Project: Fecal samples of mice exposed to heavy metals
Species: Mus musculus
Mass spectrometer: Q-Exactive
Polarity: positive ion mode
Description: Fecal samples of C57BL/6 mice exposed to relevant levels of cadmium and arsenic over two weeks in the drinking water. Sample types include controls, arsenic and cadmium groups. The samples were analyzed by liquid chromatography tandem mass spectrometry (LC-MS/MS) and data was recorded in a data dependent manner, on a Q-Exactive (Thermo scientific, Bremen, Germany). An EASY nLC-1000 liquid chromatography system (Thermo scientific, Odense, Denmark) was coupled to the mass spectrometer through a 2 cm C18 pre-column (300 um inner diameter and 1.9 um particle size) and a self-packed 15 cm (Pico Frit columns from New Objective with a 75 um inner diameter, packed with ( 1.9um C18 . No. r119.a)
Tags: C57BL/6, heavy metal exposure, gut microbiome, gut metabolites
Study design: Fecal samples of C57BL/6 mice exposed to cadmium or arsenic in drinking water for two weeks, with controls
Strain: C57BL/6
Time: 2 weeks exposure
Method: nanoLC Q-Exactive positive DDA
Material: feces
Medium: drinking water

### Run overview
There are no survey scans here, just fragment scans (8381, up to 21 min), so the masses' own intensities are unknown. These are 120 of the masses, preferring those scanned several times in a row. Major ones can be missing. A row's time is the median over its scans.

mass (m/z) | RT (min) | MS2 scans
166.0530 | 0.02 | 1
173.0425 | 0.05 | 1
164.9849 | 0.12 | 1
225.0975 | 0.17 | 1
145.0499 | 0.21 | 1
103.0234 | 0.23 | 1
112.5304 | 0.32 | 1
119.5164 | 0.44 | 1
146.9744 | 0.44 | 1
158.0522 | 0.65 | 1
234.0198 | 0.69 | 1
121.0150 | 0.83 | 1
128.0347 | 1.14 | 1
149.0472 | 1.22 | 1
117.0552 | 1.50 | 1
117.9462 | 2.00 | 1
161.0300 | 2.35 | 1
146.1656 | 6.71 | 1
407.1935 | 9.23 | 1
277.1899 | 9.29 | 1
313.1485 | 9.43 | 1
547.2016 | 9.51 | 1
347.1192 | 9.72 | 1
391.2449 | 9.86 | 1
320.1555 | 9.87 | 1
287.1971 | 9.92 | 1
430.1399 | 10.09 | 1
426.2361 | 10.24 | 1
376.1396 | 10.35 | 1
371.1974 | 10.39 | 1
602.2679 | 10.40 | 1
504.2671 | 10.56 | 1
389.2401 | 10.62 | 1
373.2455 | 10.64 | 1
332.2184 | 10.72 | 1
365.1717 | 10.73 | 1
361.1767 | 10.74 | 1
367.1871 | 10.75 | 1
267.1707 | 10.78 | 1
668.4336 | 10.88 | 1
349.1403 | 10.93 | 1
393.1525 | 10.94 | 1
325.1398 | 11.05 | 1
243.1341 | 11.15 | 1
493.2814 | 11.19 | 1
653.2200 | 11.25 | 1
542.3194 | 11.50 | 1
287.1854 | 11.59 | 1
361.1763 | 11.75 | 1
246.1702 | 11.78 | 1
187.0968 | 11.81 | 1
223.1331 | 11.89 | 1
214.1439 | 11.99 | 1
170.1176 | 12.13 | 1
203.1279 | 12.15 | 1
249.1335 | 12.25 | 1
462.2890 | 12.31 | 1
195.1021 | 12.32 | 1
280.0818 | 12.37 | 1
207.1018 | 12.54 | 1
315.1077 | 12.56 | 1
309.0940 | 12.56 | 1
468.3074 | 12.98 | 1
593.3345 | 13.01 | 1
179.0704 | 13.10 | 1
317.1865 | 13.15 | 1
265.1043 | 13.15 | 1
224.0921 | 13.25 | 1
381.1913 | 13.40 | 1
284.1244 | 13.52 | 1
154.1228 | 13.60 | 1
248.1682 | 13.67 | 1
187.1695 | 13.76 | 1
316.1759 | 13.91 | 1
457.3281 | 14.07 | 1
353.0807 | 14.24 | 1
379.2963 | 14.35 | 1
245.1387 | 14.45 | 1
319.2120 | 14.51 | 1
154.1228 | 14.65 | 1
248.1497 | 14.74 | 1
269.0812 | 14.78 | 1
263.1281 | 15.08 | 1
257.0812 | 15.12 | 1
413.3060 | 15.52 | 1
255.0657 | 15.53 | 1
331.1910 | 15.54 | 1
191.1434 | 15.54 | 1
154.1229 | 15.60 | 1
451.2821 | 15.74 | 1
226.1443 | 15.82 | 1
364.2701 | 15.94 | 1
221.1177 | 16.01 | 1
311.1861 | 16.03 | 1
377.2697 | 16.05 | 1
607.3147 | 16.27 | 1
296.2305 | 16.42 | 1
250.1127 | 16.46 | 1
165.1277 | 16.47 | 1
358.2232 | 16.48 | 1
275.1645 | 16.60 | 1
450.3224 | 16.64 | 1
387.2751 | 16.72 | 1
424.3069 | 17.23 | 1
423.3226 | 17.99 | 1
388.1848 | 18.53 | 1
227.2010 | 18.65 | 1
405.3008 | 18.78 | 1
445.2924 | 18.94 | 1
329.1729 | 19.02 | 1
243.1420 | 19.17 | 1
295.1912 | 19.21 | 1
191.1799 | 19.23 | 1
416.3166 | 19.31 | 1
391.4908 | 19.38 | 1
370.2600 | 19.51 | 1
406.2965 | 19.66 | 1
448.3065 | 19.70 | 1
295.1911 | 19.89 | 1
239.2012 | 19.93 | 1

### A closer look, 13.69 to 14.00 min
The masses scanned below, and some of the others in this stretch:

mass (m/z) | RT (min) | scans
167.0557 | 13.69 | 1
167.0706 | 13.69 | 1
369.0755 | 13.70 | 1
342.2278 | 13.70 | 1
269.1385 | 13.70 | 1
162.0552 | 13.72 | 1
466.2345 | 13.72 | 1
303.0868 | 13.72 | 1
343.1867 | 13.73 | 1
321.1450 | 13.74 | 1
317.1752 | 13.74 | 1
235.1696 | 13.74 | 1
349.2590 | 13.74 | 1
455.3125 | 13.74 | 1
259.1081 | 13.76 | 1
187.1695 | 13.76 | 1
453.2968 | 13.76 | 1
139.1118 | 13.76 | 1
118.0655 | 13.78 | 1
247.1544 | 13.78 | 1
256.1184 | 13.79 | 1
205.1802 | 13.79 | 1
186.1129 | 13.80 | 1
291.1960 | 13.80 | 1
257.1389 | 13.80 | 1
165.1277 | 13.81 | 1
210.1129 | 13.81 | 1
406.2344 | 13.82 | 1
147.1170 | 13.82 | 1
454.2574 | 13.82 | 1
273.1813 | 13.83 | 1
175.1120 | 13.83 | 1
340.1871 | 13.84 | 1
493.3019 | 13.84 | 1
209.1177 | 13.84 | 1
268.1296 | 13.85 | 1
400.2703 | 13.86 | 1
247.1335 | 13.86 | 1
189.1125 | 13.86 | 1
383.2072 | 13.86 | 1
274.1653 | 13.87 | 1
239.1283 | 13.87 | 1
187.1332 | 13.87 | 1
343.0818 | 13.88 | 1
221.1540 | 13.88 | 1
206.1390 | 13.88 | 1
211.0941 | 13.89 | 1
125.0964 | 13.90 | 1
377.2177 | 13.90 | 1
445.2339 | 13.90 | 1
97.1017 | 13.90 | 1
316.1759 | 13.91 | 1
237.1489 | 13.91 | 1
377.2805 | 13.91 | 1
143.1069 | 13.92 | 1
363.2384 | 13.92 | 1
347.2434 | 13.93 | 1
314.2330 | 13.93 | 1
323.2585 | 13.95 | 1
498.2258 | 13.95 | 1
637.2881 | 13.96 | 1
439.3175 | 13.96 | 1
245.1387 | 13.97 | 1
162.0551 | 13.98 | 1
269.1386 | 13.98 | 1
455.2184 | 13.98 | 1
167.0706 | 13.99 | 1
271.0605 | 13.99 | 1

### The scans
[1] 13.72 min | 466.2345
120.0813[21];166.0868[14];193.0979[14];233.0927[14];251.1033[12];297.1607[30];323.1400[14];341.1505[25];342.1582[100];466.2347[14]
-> Ion C26H32N3O5+; neutral C26H31N3O5, RDBE 13; structure open.
Fragment ions: m/z 120.0813 C8H10N+ | m/z 166.0868 C9H12NO2+ | m/z 193.0979 C10H13N2O2+ | m/z 233.0927 C12H13N2O3+ | m/z 251.1033 C12H15N2O4+ | m/z 297.1607 C18H21N2O2+ | m/z 323.1400 C19H19N2O3+ | m/z 341.1505 C19H21N2O4+ | m/z 342.1582 C19H22N2O4+• | m/z 466.2347 C26H32N3O5+ precursor

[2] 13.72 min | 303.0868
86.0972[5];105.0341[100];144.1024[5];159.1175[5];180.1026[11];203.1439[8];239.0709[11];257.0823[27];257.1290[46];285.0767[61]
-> Likely formula C16H14O6 ([M+H]+, ion C16H15O6+). Confidence 0.72.
Fragment ions: m/z 105.0341 C7H5O+ | m/z 239.0709 C15H11O3+ loss of CH2O2 + H2O | m/z 257.0823 C15H13O4+ loss of CH2O2 | m/z 285.0767 C16H13O5+ loss of H2O

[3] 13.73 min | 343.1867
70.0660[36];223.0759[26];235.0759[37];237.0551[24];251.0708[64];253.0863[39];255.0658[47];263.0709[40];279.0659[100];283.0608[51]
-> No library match. No confident formula. Fragments with one fitting formula: 70.0660 C4H8N+.

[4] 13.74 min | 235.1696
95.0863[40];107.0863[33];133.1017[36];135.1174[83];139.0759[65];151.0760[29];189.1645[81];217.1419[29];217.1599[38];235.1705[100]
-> Likely formula C15H22O2 ([M+H]+, ion C15H23O2+). Confidence 0.94.
Fragment ions: m/z 95.0863 C7H11+ | m/z 107.0863 C8H11+ | m/z 133.1017 C10H13+ | m/z 135.1174 C10H15+ | m/z 139.0759 C8H11O2+ loss of C7H12 | m/z 151.0760 C9H11O2+ loss of C6H12 | m/z 189.1645 C14H21+ loss of CH2O2 | m/z 217.1599 C15H21O+ loss of H2O | m/z 235.1705 C15H23O2+ precursor

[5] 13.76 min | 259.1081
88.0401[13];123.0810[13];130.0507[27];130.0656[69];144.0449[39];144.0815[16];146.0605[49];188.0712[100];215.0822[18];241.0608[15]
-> Likely formula C14H14N2O3 ([M+H]+, ion C14H15N2O3+). Confidence 0.84.
Fragment ions: m/z 88.0401 C3H6NO2+ | m/z 123.0810 C8H11O+ | m/z 130.0507 C5H8NO3+ | m/z 130.0656 C9H8N+ | m/z 144.0449 C9H6NO+ | m/z 144.0815 C10H10N+ | m/z 146.0605 C9H8NO+ | m/z 188.0712 C11H10NO2+ loss of C3H5NO | m/z 215.0822 C12H11N2O2+ loss of C2H4O

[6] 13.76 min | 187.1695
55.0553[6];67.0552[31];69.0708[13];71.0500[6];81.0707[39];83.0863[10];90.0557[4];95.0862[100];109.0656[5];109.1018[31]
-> Likely formula C11H22O2 ([M+H]+, ion C11H23O2+). Confidence 0.81.
Fragment ions: m/z 55.0553 C4H7+ | m/z 67.0552 C5H7+ | m/z 69.0708 C5H9+ | m/z 71.0500 C4H7O+ | m/z 81.0707 C6H9+ | m/z 83.0863 C6H11+ | m/z 95.0862 C7H11+ | m/z 109.1018 C8H13+

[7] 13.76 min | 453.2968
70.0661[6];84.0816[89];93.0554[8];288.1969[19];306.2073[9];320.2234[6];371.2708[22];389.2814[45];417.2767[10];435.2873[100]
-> Likely formula C24H40N2O6 ([M+H]+, ion C24H41N2O6+). Confidence 0.84.
Fragment ions: m/z 70.0661 C4H8N+ | m/z 84.0816 C5H10N+ | m/z 93.0554 C3H9O3+ | m/z 288.1969 C18H26NO2+ | m/z 306.2073 C18H28NO3+ | m/z 320.2234 C19H30NO3+ | m/z 371.2708 C23H35N2O2+ | m/z 389.2814 C23H37N2O3+ loss of CH2O2 + H2O | m/z 417.2767 C24H37N2O4+ loss of 2 H2O | m/z 435.2873 C24H39N2O5+ loss of H2O

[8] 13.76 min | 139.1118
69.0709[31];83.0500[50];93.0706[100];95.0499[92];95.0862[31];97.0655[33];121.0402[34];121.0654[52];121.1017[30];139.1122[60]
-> Likely formula C9H14O ([M+H]+, ion C9H15O+). Confidence 0.83.
Fragment ions: m/z 69.0709 C5H9+ loss of C4H6O | m/z 83.0500 C5H7O+ loss of C4H8 | m/z 93.0706 C7H9+ loss of C2H6O | m/z 95.0499 C6H7O+ loss of C3H8 | m/z 95.0862 C7H11+ loss of C2H4O | m/z 97.0655 C6H9O+ loss of C3H6 | m/z 121.1017 C9H13+ loss of H2O | m/z 139.1122 C9H15O+ precursor

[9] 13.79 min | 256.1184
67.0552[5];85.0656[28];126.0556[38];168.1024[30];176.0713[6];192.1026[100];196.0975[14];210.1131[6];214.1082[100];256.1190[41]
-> Ion formula C12H18NO5+; adduct and structure open. Confidence 0.99.
Fragment ions: m/z 67.0552 C5H7+ | m/z 85.0656 C5H9O+ | m/z 126.0556 C6H8NO2+ | m/z 168.1024 C9H14NO2+ loss of C3H4O3 | m/z 176.0713 C10H10NO2+ | m/z 192.1026 C11H14NO2+ loss of CH2O2 + H2O | m/z 196.0975 C10H14NO3+ loss of C2H4O2 | m/z 210.1131 C11H16NO3+ loss of CH2O2 | m/z 214.1082 C10H16NO4+ loss of C2H2O | m/z 256.1190 C12H18NO5+ precursor

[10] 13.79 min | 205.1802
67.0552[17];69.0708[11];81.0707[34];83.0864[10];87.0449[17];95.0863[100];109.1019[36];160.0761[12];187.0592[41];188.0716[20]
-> Likely formula C11H24O3 ([M+H]+, ion C11H25O3+). Confidence 0.96. Likely class: Fatty Acyls.
Fragment ions: m/z 67.0552 C5H7+ | m/z 69.0708 C5H9+ | m/z 81.0707 C6H9+ | m/z 83.0864 C6H11+ | m/z 87.0449 C4H7O2+ | m/z 95.0863 C7H11+ | m/z 109.1019 C8H13+

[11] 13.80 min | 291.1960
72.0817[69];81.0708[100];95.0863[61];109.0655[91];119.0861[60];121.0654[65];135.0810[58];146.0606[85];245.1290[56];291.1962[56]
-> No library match. No confident formula. Fragments with one fitting formula: 135.0810 C9H11O+, 121.0654 C8H9O+, 119.0861 C9H11+, 109.0655 C7H9O+, 95.0863 C7H11+, 81.0708 C6H9+, 72.0817 C4H10N+.

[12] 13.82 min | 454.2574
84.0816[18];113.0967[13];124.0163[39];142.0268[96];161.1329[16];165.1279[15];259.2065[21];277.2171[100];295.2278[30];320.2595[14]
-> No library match. No confident formula. Fragments with one fitting formula: 161.1329 C12H17+, 113.0967 C7H13O+, 84.0816 C5H10N+.

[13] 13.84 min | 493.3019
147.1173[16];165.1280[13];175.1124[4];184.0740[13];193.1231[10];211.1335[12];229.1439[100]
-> Ion formula C24H45O10+; adduct and structure open. Confidence 0.96.
Fragment ions: m/z 147.1173 C11H15+ | m/z 165.1280 C11H17O+ | m/z 175.1124 C12H15O+ | m/z 193.1231 C12H17O2+ | m/z 211.1335 C12H19O3+ | m/z 229.1439 C12H21O4+

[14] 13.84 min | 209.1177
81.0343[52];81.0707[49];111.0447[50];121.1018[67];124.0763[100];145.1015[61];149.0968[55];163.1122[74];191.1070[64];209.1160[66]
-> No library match. No confident formula. Losses from the precursor: H2O to 191.1070, CH2O2 to 163.1122, C2H4O2 to 149.0968, CH2O2 + H2O to 145.1015. Fragments with one fitting formula: 149.0968 C10H13O+, 145.1015 C11H13+, 121.1018 C9H13+, 111.0447 C6H7O2+, 81.0707 C6H9+, 81.0343 C5H5O+.

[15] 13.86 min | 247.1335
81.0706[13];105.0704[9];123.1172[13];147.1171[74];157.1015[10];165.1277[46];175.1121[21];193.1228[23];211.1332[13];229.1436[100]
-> Ion formula probably C15H19O3+. Confidence 0.56.
Fragment ions: m/z 81.0706 C6H9+ | m/z 105.0704 C8H9+ | m/z 123.1172 C9H15+ | m/z 147.1171 C11H15+ | m/z 157.1015 C12H13+ loss of C3H6O3 | m/z 165.1277 C11H17O+ loss of C4H2O2 | m/z 175.1121 C12H15O+ loss of C3H4O2 | m/z 193.1228 C12H17O2+ loss of C3H2O

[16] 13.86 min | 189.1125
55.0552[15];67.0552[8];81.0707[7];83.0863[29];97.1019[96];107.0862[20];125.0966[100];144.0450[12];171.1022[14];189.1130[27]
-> [M+H]+ of Azelaic acid (C9H16O4); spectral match. C(=O)(O)CCCCCCCC(=O)O.
Fragment ions: m/z 55.0552 C4H7+ | m/z 67.0552 C5H7+ | m/z 81.0707 C6H9+ | m/z 83.0863 C6H11+ | m/z 97.1019 C7H13+ loss of C2H4O4 | m/z 107.0862 C8H11+ | m/z 125.0966 C8H13O+ loss of CH2O2 + H2O | m/z 171.1022 C9H15O3+ loss of H2O | m/z 189.1130 C9H17O4+ precursor

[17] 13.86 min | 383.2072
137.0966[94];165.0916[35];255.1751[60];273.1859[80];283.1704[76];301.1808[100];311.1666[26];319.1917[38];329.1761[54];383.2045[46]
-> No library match. No confident formula. Losses from the precursor: 3 H2O to 329.1761, CH2O2 + H2O to 319.1917. Fragments with one fitting formula: 137.0966 C9H13O+.

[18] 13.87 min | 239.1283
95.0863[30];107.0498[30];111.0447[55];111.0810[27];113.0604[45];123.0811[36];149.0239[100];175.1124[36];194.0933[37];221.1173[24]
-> Likely formula C13H18O4 ([M+H]+, ion C13H19O4+). Confidence 0.78.
Fragment ions: m/z 95.0863 C7H11+ | m/z 107.0498 C7H7O+ | m/z 111.0447 C6H7O2+ | m/z 111.0810 C7H11O+ | m/z 113.0604 C6H9O2+ | m/z 123.0811 C8H11O+ | m/z 175.1124 C12H15O+ loss of CH2O2 + H2O

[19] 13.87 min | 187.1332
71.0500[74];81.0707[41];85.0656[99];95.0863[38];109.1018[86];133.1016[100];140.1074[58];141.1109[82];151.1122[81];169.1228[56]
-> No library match. No confident formula. Losses from the precursor: H2O to 169.1228, 2 H2O to 151.1122, 3 H2O to 133.1016. Fragments with one fitting formula: 109.1018 C8H13+, 95.0863 C7H11+, 85.0656 C5H9O+, 81.0707 C6H9+, 71.0500 C4H7O+.

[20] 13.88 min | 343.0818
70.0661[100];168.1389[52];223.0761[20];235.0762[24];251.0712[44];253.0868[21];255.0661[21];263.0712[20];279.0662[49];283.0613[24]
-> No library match. No confident formula. Losses from the precursor: C2H4O2 to 283.0613, CH2O2 + H2O to 279.0662. Fragments with one fitting formula: 70.0661 C4H8N+.

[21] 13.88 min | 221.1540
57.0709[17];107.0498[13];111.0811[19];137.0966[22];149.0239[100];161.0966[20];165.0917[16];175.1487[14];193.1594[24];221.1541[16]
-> Ion formula C14H21O2+; adduct and structure open. Confidence 0.99.
Fragment ions: m/z 57.0709 C4H9+ | m/z 107.0498 C7H7O+ | m/z 111.0811 C7H11O+ | m/z 137.0966 C9H13O+ loss of C5H8O | m/z 161.0966 C11H13O+ loss of C3H8O | m/z 165.0917 C10H13O2+ loss of C4H8 | m/z 175.1487 C13H19+ loss of CH2O2 | m/z 193.1594 C13H21O+ loss of CO | m/z 221.1541 C14H21O2+ precursor

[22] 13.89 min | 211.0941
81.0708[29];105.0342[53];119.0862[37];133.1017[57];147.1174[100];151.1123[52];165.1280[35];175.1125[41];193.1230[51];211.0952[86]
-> Comes out with scan 16, and together they fit one molecule, C9H16O4, as [M+H]+ there and [M+Na]+ here. That would make the ion C9H16NaO4+.

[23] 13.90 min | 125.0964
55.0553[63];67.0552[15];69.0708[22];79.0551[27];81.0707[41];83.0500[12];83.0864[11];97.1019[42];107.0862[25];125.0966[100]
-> Likely formula C8H12O ([M+H]+, ion C8H13O+). Confidence 0.78.
Fragment ions: m/z 55.0553 C4H7+ loss of C4H6O | m/z 67.0552 C5H7+ loss of C3H6O | m/z 69.0708 C5H9+ loss of C3H4O | m/z 79.0551 C6H7+ loss of C2H6O | m/z 81.0707 C6H9+ loss of C2H4O | m/z 83.0500 C5H7O+ loss of C3H6 | m/z 83.0864 C6H11+ loss of C2H2O | m/z 97.1019 C7H13+ loss of CO | m/z 107.0862 C8H11+ loss of H2O | m/z 125.0966 C8H13O+ precursor

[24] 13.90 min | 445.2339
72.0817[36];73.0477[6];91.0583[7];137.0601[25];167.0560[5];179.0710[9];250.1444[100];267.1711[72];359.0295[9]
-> Tentatively JBIR-94, COc1cc(CCC(=O)NCCCCNC(=O)CCc2ccc(O)c(OC)c2)ccc1O (C24H32N2O6, [M+H]+). Confidence 0.69. Likely class: Phenols.
Fragment ions: m/z 72.0817 C4H10N+ | m/z 137.0601 C8H9O2+ | m/z 167.0560 C5H11O6+ | m/z 179.0710 C10H11O3+ | m/z 250.1444 C14H20NO3+ | m/z 267.1711 C14H23N2O3+
Chance of each structure for C24H32N2O6 [M+H]+: JBIR-94, COc1cc(CCC(=O)NCCCCNC(=O)CCc2ccc(O)c(OC)c2)ccc1O (69%) | something else (31%)

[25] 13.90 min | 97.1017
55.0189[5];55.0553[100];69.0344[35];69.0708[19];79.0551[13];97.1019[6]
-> Ion formula C7H13+; adduct and structure open. This scan alone may not settle the call. Confidence 0.94.
Fragment ions: m/z 55.0553 C4H7+ loss of C3H6 | m/z 69.0708 C5H9+ loss of C2H4 | m/z 97.1019 C7H13+ precursor

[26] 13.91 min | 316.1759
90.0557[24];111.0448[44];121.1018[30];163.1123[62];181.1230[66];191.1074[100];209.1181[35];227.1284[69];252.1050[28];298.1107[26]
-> Likely formula C15H25NO6 ([M+H]+, ion C15H26NO6+). Confidence 0.91. Likely class: Carboxylic acids and derivatives.
Fragment ions: m/z 90.0557 C3H8NO2+ | m/z 111.0448 C6H7O2+ | m/z 121.1018 C9H13+ | m/z 163.1123 C11H15O+ | m/z 181.1230 C11H17O2+ | m/z 191.1074 C12H15O2+ | m/z 209.1181 C12H17O3+ | m/z 227.1284 C12H19O4+ loss of C3H7NO2

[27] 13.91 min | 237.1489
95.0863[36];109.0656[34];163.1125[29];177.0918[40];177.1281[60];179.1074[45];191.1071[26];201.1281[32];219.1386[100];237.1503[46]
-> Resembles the [M+H-H2O]+ spectrum of Walleminone (C=C1CC(O)C(O)C(C)C(=O)CC2C1CC2(C)C, m/z 235.1693); the precursor differs by +O -CH2. That gives C14H21O3+. The formula is firmer than the structure.
Fragment ions: m/z 95.0863 C7H11+ | m/z 109.0656 C7H9O+ | m/z 163.1125 C11H15O+ loss of C3H6O2 | m/z 177.0918 C11H13O2+ loss of C3H8O | m/z 177.1281 C12H17O+ loss of C2H4O2 | m/z 179.1074 C11H15O2+ loss of C3H6O | m/z 201.1281 C14H17O+ loss of 2 H2O | m/z 219.1386 C14H19O2+ loss of H2O | m/z 237.1503 C14H21O3+ precursor

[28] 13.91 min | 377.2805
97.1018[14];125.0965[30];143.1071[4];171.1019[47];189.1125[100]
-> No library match. No confident formula. Fragments with one fitting formula: 125.0965 C8H13O+, 97.1018 C7H13+.

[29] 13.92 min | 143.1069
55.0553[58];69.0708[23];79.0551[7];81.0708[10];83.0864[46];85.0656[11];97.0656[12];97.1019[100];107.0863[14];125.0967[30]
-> Likely formula C8H14O2 ([M+H]+, ion C8H15O2+). Confidence 0.83.
Fragment ions: m/z 55.0553 C4H7+ loss of C4H8O2 | m/z 69.0708 C5H9+ loss of C3H6O2 | m/z 79.0551 C6H7+ | m/z 81.0708 C6H9+ loss of C2H6O2 | m/z 83.0864 C6H11+ loss of C2H4O2 | m/z 85.0656 C5H9O+ loss of C3H6O | m/z 97.0656 C6H9O+ loss of C2H6O | m/z 97.1019 C7H13+ loss of CH2O2 | m/z 107.0863 C8H11+ loss of 2 H2O | m/z 125.0967 C8H13O+ loss of H2O

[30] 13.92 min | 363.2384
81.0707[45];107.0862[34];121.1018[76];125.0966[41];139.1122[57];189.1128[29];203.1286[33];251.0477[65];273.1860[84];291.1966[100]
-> Likely formula C18H34O7 ([M+H]+, ion C18H35O7+). Confidence 0.81.
Fragment ions: m/z 81.0707 C6H9+ | m/z 107.0862 C8H11+ | m/z 121.1018 C9H13+ | m/z 125.0966 C8H13O+ | m/z 139.1122 C9H15O+ | m/z 189.1128 C9H17O4+ | m/z 203.1286 C10H19O4+ | m/z 273.1860 C18H25O2+ | m/z 291.1966 C18H27O3+

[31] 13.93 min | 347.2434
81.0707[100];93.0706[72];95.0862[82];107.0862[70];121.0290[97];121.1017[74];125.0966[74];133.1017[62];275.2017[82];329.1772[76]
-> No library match. No confident formula. Fragments with one fitting formula: 133.1017 C10H13+, 125.0966 C8H13O+, 121.1017 C9H13+, 107.0862 C8H11+, 95.0862 C7H11+, 93.0706 C7H9+, 81.0707 C6H9+.

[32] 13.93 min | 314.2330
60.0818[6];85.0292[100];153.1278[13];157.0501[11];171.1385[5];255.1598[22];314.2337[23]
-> Fragments are those of a acylcarnitine. Mass fits CAR 10:1, C17H31NO4, as [M+H]+. The chain is known only by its carbons and double bonds.
Fragment ions: m/z 60.0818 C3H10N+ | m/z 85.0292 C4H5O2+ | m/z 153.1278 C10H17O+ | m/z 157.0501 C7H9O4+ | m/z 171.1385 C10H19O2+ | m/z 255.1598 C14H23O4+ loss of C3H9N | m/z 314.2337 C17H32NO4+ precursor

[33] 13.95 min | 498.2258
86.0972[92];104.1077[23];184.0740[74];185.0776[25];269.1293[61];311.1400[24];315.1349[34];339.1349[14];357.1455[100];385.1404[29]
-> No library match. No confident formula. Fragments with one fitting formula: 104.1077 C5H14NO+, 86.0972 C5H12N+.

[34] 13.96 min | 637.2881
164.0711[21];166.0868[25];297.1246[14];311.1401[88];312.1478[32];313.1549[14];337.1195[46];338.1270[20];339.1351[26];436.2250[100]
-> Likely formula C33H40N4O9 ([M+H]+, ion C33H41N4O9+). Confidence 0.74.
Fragment ions: m/z 164.0711 C9H10NO2+ | m/z 166.0868 C9H12NO2+ | m/z 297.1246 C17H17N2O3+ | m/z 311.1401 C18H19N2O3+ | m/z 312.1478 C18H20N2O3+• | m/z 313.1549 C15H23NO6+• | m/z 337.1195 C19H17N2O4+ | m/z 338.1270 C19H18N2O4+• | m/z 339.1351 C19H19N2O4+ | m/z 436.2250 C25H30N3O4+

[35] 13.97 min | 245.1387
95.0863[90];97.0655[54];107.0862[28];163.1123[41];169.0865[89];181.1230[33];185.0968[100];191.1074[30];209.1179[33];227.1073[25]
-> Ion formula C12H21O5+; adduct and structure open. This ion alone may not settle the call. Confidence 0.97.
Fragment ions: m/z 95.0863 C7H11+ | m/z 97.0655 C6H9O+ | m/z 107.0862 C8H11+ | m/z 163.1123 C11H15O+ | m/z 169.0865 C9H13O3+ loss of C3H8O2 | m/z 181.1230 C11H17O2+ loss of CH2O2 + H2O | m/z 191.1074 C12H15O2+ loss of 3 H2O | m/z 209.1179 C12H17O3+ loss of 2 H2O

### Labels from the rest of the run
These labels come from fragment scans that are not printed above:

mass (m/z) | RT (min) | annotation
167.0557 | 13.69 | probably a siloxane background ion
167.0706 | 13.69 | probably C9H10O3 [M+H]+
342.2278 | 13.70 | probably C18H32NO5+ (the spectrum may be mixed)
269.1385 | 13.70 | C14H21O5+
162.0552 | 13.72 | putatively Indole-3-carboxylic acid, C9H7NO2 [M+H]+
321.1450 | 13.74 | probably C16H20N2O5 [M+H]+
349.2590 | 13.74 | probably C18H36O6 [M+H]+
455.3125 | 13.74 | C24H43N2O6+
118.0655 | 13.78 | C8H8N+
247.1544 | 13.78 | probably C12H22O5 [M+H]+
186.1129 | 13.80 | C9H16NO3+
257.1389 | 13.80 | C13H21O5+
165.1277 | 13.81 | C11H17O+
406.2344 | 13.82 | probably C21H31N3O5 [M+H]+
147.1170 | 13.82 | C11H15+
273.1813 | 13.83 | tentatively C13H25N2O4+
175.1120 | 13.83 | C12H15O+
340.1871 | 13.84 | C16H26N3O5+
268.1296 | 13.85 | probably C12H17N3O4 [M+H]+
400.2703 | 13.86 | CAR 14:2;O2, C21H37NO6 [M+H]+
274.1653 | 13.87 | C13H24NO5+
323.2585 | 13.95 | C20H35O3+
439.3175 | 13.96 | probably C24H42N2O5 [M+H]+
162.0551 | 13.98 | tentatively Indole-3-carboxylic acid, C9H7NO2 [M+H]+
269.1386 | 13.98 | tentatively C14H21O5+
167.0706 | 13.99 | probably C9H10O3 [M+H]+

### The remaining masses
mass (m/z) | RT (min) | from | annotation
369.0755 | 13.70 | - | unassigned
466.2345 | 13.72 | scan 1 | C26H32N3O5+
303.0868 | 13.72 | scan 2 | probably C16H14O6 [M+H]+
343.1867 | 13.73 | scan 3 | unassigned
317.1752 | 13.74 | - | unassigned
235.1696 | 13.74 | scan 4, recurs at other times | probably C15H22O2 [M+H]+ (perhaps background, or a peak's tail)
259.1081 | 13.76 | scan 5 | probably C14H14N2O3 [M+H]+
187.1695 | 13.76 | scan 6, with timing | probably [M+H-H2O]+ of the molecule that gives 205.1802 (C11H24O3)
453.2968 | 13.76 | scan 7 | probably C24H40N2O6 [M+H]+
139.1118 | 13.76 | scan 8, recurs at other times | probably C9H14O [M+H]+ (perhaps background, or a peak's tail)
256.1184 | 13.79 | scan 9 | C12H18NO5+
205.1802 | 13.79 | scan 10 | probably C11H24O3 [M+H]+
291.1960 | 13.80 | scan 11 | unassigned
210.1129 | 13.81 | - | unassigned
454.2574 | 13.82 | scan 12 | unassigned
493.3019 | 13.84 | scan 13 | C24H45O10+
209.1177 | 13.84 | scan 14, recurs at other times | unassigned (perhaps background, or a peak's tail)
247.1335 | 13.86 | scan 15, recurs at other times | tentatively C15H19O3+ (perhaps background, or a peak's tail)
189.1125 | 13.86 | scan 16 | putatively Azelaic acid, C9H16O4 [M+H]+
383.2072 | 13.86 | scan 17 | unassigned
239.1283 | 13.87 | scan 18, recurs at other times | probably C13H18O4 [M+H]+ (perhaps background, or a peak's tail)
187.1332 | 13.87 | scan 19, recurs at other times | unassigned (perhaps background, or a peak's tail)
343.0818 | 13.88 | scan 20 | unassigned
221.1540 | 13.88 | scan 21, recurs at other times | C14H21O2+ (perhaps background, or a peak's tail)
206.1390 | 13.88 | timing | probably [M+NH4]+ of the molecule that gives 189.1125 (putatively Azelaic acid)
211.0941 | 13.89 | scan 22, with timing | probably [M+Na]+ of the molecule that gives 189.1125 (putatively Azelaic acid)
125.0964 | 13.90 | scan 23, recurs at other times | probably C8H12O [M+H]+ (perhaps background, or a peak's tail)
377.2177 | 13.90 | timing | probably [2M+H]+ of the molecule that gives 189.1125 (putatively Azelaic acid)
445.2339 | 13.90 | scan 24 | tentatively JBIR-94, C24H32N2O6 [M+H]+
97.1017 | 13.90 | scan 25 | probably C7H13+
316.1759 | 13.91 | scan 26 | probably C15H25NO6 [M+H]+
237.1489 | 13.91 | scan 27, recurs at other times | C14H21O3+ (perhaps background, or a peak's tail)
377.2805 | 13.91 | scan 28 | unassigned
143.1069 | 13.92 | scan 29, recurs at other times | probably C8H14O2 [M+H]+ (perhaps background, or a peak's tail)
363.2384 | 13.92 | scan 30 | probably C18H34O7 [M+H]+
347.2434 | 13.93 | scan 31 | unassigned
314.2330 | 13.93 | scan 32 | CAR 10:1, C17H31NO4 [M+H]+
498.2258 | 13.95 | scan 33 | unassigned
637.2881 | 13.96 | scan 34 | probably C33H40N4O9 [M+H]+
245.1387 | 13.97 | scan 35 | probably C12H21O5+
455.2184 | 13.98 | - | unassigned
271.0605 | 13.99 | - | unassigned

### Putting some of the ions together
- At 13.79 min, 2 masses probably come from one molecule, C11H24O3: 205.1802 [M+H]+ and 187.1695 [M+H-H2O]+.
- At 13.86 min, 4 masses probably come from one molecule, putatively Azelaic acid (C9H16O4): 189.1125 [M+H]+, 211.0941 [M+Na]+, 206.1390 [M+NH4]+ and 377.2177 [2M+H]+.